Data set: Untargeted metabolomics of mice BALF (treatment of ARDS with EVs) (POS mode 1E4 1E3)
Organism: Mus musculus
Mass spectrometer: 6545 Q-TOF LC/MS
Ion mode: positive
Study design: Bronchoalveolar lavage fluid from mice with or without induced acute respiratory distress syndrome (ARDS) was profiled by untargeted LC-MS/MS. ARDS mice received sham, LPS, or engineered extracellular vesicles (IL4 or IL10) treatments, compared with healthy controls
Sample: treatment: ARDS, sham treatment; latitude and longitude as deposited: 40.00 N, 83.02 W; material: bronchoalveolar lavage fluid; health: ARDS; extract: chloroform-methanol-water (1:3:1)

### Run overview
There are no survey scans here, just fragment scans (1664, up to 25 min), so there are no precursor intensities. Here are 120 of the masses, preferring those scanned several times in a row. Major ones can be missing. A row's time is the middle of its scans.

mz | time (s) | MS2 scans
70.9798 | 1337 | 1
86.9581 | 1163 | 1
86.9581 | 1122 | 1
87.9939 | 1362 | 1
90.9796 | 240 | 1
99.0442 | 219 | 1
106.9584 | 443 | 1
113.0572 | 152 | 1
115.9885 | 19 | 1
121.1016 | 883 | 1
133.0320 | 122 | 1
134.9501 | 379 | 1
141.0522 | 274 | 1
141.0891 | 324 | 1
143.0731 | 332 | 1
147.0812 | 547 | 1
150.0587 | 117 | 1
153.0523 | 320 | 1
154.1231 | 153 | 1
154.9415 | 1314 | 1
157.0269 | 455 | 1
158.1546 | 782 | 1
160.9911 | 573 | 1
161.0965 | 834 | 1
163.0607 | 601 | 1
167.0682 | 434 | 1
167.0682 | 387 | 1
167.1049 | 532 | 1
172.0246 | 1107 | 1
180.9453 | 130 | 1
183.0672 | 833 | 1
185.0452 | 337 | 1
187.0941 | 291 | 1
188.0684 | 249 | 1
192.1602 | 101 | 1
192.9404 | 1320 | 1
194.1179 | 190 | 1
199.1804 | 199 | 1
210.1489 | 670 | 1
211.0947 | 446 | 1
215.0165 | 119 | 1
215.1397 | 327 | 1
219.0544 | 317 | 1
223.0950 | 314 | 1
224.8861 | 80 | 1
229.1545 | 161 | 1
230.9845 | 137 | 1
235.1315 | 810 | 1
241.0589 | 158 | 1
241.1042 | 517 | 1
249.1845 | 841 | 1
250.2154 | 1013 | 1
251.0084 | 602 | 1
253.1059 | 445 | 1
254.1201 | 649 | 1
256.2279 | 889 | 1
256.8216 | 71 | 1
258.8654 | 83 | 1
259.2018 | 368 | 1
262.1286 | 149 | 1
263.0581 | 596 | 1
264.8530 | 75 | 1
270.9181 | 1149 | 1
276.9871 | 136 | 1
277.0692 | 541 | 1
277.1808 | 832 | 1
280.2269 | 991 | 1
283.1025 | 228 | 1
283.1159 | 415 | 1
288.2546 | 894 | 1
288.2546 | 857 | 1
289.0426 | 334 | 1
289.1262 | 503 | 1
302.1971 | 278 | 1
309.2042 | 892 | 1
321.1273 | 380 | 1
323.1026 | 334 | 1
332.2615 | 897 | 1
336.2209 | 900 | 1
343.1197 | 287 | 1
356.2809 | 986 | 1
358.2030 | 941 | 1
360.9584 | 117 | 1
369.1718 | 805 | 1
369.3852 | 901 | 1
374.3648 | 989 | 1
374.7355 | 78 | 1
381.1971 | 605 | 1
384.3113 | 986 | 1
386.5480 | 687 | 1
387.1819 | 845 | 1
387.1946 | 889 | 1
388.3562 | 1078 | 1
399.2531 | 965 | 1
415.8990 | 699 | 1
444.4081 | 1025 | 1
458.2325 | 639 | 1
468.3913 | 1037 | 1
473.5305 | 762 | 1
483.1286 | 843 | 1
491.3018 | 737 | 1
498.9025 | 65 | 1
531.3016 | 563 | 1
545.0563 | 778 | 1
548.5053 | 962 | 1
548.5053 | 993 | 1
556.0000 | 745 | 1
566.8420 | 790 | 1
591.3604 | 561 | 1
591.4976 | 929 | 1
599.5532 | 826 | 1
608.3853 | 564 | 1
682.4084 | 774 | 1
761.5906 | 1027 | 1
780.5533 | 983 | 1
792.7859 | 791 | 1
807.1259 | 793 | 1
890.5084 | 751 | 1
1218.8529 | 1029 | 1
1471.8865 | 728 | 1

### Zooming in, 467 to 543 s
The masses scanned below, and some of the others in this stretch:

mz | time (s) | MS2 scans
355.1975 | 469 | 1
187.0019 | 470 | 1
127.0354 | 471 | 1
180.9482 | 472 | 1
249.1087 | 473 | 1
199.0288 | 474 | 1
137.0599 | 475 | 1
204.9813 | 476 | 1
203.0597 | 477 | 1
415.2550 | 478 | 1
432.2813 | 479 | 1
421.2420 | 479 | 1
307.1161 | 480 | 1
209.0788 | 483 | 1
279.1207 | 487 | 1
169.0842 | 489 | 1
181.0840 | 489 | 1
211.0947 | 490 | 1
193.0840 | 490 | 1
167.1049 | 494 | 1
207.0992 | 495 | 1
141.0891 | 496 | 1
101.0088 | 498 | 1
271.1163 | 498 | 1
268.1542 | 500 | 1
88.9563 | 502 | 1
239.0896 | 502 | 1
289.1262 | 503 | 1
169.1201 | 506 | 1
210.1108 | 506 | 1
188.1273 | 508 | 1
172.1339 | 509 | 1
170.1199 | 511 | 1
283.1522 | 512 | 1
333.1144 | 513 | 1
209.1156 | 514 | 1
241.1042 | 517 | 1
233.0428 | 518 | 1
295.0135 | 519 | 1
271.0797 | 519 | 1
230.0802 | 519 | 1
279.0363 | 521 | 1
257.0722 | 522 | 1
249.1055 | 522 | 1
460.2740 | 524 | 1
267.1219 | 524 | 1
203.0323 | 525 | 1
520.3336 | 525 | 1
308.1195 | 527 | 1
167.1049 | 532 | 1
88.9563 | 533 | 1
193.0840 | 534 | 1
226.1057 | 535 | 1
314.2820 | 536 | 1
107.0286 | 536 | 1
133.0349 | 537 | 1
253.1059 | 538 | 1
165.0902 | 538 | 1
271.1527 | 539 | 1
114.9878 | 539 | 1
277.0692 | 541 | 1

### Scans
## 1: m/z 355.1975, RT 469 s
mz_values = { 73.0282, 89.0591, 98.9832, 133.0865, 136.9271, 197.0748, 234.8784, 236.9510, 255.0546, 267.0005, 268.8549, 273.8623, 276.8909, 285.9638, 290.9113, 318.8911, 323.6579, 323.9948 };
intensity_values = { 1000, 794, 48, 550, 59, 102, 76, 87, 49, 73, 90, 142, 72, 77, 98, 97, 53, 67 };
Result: Best ion formula, uncertain: C15H31O9+. Another ion of the same compound would help confirm this. Confidence 0.83.
Peak formulas, by exact mass:
- m/z 133.0865 C6H13O3+
- m/z 89.0591 C4H9O2+
- m/z 73.0282 C3H5O2+

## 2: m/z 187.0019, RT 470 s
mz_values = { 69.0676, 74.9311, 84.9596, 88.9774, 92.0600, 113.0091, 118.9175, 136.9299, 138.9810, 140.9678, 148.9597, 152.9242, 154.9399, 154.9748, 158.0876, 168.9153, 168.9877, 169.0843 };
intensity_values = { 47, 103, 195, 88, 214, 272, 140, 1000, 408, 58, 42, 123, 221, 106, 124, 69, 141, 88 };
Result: Reads as inorganic or metal-containing ion. This scan alone may not settle the call. Confidence 0.78.

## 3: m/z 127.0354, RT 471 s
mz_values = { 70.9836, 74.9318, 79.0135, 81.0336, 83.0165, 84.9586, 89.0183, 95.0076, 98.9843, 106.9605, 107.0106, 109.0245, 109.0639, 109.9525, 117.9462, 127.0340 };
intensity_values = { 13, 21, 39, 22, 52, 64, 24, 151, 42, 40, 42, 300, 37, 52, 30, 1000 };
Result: Probably not a sample metabolite as such: magnesium adduct ion, MgC3H7N2O2+. This scan alone may not settle the call. Confidence 0.57.

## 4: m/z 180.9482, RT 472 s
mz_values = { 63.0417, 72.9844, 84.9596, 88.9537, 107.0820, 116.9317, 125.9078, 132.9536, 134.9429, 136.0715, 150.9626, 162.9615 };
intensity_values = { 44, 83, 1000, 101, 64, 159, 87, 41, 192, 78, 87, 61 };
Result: Reads as inorganic or metal-containing ion. Confidence 0.80.

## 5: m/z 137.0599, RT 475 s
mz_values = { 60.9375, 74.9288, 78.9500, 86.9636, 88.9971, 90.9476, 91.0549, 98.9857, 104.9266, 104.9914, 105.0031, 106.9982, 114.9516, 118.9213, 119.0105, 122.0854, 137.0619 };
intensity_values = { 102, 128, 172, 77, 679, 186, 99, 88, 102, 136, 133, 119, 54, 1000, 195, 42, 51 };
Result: C8H9O2+; most likely C8H8O2 as [M+H]+. No structure assigned. Much of the strong signal is not assigned to this ion.

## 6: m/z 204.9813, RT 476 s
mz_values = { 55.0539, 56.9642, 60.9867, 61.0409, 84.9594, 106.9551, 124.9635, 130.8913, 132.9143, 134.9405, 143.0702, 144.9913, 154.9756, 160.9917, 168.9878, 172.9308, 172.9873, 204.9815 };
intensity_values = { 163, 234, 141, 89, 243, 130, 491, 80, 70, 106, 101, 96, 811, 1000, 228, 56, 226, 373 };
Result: Reads as inorganic or metal-containing ion. This scan alone may not settle the call. Confidence 0.78.

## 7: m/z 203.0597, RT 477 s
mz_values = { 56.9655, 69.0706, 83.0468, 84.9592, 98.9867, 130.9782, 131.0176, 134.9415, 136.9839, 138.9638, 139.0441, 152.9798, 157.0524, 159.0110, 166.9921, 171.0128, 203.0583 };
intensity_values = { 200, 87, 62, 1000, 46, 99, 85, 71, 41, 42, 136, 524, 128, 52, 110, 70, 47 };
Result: Mass differences fit CH2O2 + H2O to 139.0441.

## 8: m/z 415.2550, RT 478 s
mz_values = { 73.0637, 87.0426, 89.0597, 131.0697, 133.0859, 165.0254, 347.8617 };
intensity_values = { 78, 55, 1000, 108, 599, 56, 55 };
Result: Likely Nonaethylene glycol, OCCOCCOCCOCCOCCOCCOCCOCCOCCO (C18H38O10, [M+H]+). Confidence 0.90. Likely class: Organooxygen compounds. This scan alone may not settle the call.
Candidates for C18H38O10 [M+H]+, with the chance of each:
- Nonaethylene glycol, OCCOCCOCCOCCOCCOCCOCCOCCOCCO, p=90%
- none of these, p=10%
Peak formulas, by exact mass:
- m/z 133.0859 C6H13O3+ from *CCOCCOCCO
- m/z 131.0697 C6H11O3+
- m/z 89.0597 C4H9O2+ from *CCOCCO

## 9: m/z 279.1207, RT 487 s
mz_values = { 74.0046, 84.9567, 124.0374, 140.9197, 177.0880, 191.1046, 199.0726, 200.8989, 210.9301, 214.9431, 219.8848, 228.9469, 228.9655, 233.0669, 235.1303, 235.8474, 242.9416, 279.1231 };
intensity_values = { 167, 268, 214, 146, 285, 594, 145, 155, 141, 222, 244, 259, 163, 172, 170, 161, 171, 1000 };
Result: Mass differences fit CO2 to 235.1303.

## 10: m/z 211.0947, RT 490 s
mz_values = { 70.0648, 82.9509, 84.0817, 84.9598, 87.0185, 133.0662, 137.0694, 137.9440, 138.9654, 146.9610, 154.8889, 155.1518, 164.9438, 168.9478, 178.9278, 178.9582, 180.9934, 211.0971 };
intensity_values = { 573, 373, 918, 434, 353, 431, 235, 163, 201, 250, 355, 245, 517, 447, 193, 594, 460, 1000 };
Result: Not annotated.

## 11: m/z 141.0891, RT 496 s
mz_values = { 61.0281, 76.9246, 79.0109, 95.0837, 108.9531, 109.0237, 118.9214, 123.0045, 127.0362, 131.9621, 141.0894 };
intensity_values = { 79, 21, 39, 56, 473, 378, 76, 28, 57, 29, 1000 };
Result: Mass differences fit CH2O2 to 95.0837.

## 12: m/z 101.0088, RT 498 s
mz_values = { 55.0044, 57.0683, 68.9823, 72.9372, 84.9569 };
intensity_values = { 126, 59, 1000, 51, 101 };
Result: Reads as inorganic or metal-containing ion. Confidence 0.80.

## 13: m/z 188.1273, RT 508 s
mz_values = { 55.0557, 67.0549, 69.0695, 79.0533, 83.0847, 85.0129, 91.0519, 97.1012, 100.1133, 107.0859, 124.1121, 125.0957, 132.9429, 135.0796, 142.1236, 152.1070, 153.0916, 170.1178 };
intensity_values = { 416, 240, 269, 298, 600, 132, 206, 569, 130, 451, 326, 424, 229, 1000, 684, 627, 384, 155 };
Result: C9H18NO3+; most likely C9H17NO3 as [M+H]+. No structure assigned. Confidence 0.81.
Peak formulas, by exact mass:
- m/z 170.1178 C9H16NO2+
- m/z 153.0916 C9H13O2+
- m/z 152.1070 C9H14NO+
- m/z 142.1236 C8H16NO+
- m/z 135.0796 C9H11O+
- m/z 125.0957 C8H13O+
- m/z 124.1121 C8H14N+
- m/z 107.0859 C8H11+
- m/z 100.1133 C6H14N+
- m/z 97.1012 C7H13+
- m/z 83.0847 C6H11+
- m/z 79.0533 C6H7+
- m/z 69.0695 C5H9+
- m/z 67.0549 C5H7+

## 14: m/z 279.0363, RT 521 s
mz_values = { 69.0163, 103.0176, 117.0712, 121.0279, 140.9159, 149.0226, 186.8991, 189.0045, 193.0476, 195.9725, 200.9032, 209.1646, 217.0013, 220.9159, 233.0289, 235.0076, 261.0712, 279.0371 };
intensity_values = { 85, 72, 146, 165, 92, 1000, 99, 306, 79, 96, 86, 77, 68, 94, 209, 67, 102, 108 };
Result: Best ion formula, uncertain: C10H15O5S2+. Confidence 0.57.
Peak formulas, by exact mass:
- m/z 279.0371 precursor
- m/z 233.0289 C9H13O3S2+
- m/z 189.0045 C7H9O2S2+
- m/z 149.0226 C8H5O3+
- m/z 121.0279 C7H5O2+
- m/z 117.0712 C9H9+

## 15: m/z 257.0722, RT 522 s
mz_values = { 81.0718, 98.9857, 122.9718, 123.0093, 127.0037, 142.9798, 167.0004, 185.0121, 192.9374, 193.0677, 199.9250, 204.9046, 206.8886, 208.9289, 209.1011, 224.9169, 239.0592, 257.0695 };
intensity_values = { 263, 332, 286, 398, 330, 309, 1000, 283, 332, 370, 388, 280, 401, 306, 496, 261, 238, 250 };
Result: Unknown.

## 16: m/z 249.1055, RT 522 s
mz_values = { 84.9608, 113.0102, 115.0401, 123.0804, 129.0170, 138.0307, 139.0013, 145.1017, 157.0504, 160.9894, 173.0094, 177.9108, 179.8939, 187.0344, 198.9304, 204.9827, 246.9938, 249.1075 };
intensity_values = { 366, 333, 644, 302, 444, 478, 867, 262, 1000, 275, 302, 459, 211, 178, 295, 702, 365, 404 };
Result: No annotation.

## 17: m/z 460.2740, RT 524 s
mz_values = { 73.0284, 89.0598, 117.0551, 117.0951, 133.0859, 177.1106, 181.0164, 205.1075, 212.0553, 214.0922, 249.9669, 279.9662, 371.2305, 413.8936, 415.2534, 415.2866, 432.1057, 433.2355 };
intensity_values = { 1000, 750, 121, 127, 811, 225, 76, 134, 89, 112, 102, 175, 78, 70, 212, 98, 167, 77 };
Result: C19H42NO11+; most likely C19H38O11 as [M+NH4]+. No structure assigned. Confidence 0.91. Likely class: Carboxylic acids and derivatives.
Candidates for C19H38O11 [M+NH4]+, with the chance of each:
- O=COCCOCCOCCOCCOCCOCCOCCOCCOCCO (in silico), p=21%
- none of these, p=79%
Peak formulas, by exact mass:
- m/z 415.2534 C18H39O10+
- m/z 214.0922 C6H16NO7+
- m/z 212.0553 C9H10NO5+
- m/z 205.1075 C9H17O5+
- m/z 133.0859 C6H13O3+
- m/z 117.0551 C5H9O3+
- m/z 89.0598 C4H9O2+
- m/z 73.0284 C3H5O2+

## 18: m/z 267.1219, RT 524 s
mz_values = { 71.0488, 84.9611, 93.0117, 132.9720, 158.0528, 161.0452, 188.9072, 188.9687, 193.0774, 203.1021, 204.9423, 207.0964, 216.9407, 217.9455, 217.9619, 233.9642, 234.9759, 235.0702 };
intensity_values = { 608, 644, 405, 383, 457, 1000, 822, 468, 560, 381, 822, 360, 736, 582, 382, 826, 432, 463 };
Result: Best ion formula, uncertain: C12H20NaO5+. This spectrum alone may not be enough to confirm it. Much of the strong signal is not assigned to this ion.

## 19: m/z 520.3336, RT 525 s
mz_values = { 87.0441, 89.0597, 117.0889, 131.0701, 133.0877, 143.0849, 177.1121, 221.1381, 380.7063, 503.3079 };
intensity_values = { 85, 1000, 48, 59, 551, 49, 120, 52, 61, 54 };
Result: Composition C22H50NO12+; not identified further. Confidence 0.98. Likely class: Organooxygen compounds.
Peak formulas, by exact mass:
- m/z 503.3079 C22H47O12+
- m/z 221.1381 C10H21O5+
- m/z 177.1121 C8H17O4+
- m/z 143.0849 C11H11+
- m/z 131.0701 C6H11O3+
- m/z 89.0597 C4H9O2+
- m/z 87.0441 C4H7O2+

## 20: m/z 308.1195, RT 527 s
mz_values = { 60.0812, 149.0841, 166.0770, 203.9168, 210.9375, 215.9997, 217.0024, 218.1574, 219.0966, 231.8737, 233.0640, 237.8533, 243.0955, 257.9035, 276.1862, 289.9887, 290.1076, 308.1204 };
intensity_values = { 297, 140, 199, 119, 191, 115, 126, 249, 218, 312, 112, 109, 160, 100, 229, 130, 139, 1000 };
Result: Mass differences fit H2O to 290.1076.

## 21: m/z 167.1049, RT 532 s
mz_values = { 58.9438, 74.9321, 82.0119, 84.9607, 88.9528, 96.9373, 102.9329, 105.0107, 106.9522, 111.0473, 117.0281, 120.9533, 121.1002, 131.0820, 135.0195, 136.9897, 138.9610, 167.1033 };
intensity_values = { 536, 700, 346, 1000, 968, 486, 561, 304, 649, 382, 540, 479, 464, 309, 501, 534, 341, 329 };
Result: Mass differences fit CH2O2 to 121.1002.

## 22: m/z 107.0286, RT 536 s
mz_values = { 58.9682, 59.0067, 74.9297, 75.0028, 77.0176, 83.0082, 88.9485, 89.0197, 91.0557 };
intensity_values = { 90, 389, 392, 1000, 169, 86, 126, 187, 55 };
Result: Mass differences fit CH2O to 77.0176, CH4O to 75.0028.

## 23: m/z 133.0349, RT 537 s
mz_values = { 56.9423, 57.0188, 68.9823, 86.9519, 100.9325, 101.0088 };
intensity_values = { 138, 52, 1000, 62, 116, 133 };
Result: Probably not a sample metabolite as such: magnesium adduct ion, MgC3H9O4+. Confidence 0.74.

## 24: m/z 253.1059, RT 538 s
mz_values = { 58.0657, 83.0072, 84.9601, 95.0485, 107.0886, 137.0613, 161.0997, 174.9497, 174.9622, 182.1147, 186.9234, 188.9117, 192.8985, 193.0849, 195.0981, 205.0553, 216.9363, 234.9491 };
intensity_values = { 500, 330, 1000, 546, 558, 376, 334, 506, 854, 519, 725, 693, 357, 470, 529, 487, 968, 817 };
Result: Mass differences fit C2H4O2 to 193.0849.

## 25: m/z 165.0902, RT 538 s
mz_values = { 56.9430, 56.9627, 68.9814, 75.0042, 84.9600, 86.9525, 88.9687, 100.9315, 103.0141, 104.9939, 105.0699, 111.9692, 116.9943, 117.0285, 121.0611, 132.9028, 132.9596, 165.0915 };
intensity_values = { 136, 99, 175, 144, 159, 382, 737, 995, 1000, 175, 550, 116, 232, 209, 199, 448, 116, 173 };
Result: Best ion formula, uncertain: C10H13O2+. This scan alone may not settle the call. Much of the strong signal is not assigned to this ion.

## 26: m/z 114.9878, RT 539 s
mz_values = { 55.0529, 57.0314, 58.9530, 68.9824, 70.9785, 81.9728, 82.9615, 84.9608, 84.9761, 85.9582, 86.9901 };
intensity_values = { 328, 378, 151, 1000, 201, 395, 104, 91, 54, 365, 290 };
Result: Reads as inorganic or metal-containing ion. This scan alone may not settle the call. Confidence 0.72.

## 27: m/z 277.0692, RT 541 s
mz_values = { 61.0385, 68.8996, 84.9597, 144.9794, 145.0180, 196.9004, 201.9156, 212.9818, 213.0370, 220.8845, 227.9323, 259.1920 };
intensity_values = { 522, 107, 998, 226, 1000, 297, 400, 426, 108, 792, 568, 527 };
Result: Best ion formula, uncertain: C12H14NaO6+. Another ion of the same compound would help confirm this. Much of the strong signal is not assigned to this ion.

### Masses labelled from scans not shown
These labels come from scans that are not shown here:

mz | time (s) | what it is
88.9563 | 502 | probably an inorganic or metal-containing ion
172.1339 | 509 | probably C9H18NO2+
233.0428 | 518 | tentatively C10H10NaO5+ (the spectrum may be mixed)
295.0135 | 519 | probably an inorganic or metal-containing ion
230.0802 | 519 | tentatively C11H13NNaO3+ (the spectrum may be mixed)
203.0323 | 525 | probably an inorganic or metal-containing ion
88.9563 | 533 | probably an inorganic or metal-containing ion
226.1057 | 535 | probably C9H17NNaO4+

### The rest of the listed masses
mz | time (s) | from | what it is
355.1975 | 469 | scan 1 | tentatively C15H31O9+
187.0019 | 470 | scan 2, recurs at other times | probably an inorganic or metal-containing ion (perhaps background, or a peak's tail)
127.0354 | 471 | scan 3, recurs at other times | probably a magnesium adduct ion (perhaps background, or a peak's tail)
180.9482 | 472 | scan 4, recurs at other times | probably an inorganic or metal-containing ion (perhaps background, or a peak's tail)
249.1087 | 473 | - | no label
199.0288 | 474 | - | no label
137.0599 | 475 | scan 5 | probably C8H8O2 [M+H]+ (the spectrum may be mixed)
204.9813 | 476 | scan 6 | probably an inorganic or metal-containing ion
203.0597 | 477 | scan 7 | no label
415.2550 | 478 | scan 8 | likely Nonaethylene glycol, C18H38O10 [M+H]+, usually a lab contaminant
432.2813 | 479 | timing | probably [M+NH4]+ of the molecule that gives 415.2550 (likely Nonaethylene glycol), usually a lab contaminant
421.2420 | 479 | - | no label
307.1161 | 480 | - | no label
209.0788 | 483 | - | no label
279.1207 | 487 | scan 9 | no label
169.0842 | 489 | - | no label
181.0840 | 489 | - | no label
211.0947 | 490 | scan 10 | no label
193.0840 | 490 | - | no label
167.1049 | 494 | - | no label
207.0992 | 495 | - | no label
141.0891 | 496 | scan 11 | no label
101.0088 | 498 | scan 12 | probably an inorganic or metal-containing ion
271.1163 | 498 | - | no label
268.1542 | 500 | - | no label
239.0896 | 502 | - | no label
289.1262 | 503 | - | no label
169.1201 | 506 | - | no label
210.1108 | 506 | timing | probably [M+Na]+ of the molecule that gives 188.1273 (C9H17NO3)
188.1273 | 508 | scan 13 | probably C9H17NO3 [M+H]+
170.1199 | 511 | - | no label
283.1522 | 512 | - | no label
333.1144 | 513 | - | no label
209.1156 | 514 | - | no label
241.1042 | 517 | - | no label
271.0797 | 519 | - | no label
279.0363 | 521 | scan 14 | tentatively C10H15O5S2+
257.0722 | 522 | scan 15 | no label
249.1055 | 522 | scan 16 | no label
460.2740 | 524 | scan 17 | probably C19H38O11 [M+NH4]+
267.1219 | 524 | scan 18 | tentatively C12H20NaO5+ (the spectrum may be mixed)
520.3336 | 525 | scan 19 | C22H50NO12+
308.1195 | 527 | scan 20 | no label
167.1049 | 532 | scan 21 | no label
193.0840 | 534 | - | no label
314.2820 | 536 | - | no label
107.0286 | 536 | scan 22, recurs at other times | no label (perhaps background, or a peak's tail)
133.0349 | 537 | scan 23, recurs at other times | probably a magnesium adduct ion (perhaps background, or a peak's tail)
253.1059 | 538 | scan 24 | no label
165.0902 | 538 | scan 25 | tentatively C10H13O2+ (the spectrum may be mixed)
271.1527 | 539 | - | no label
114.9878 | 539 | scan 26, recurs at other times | probably an inorganic or metal-containing ion (perhaps background, or a peak's tail)
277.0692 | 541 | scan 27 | tentatively C12H14NaO6+ (the spectrum may be mixed)

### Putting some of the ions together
- At 478 s, 2 masses probably come from one molecule, likely Nonaethylene glycol (C18H38O10), usually a lab contaminant: 415.2550 [M+H]+ and 432.2813 [M+NH4]+.
- At 508 s, 2 masses probably come from one molecule, C9H17NO3: 188.1273 [M+H]+ and 210.1108 [M+Na]+.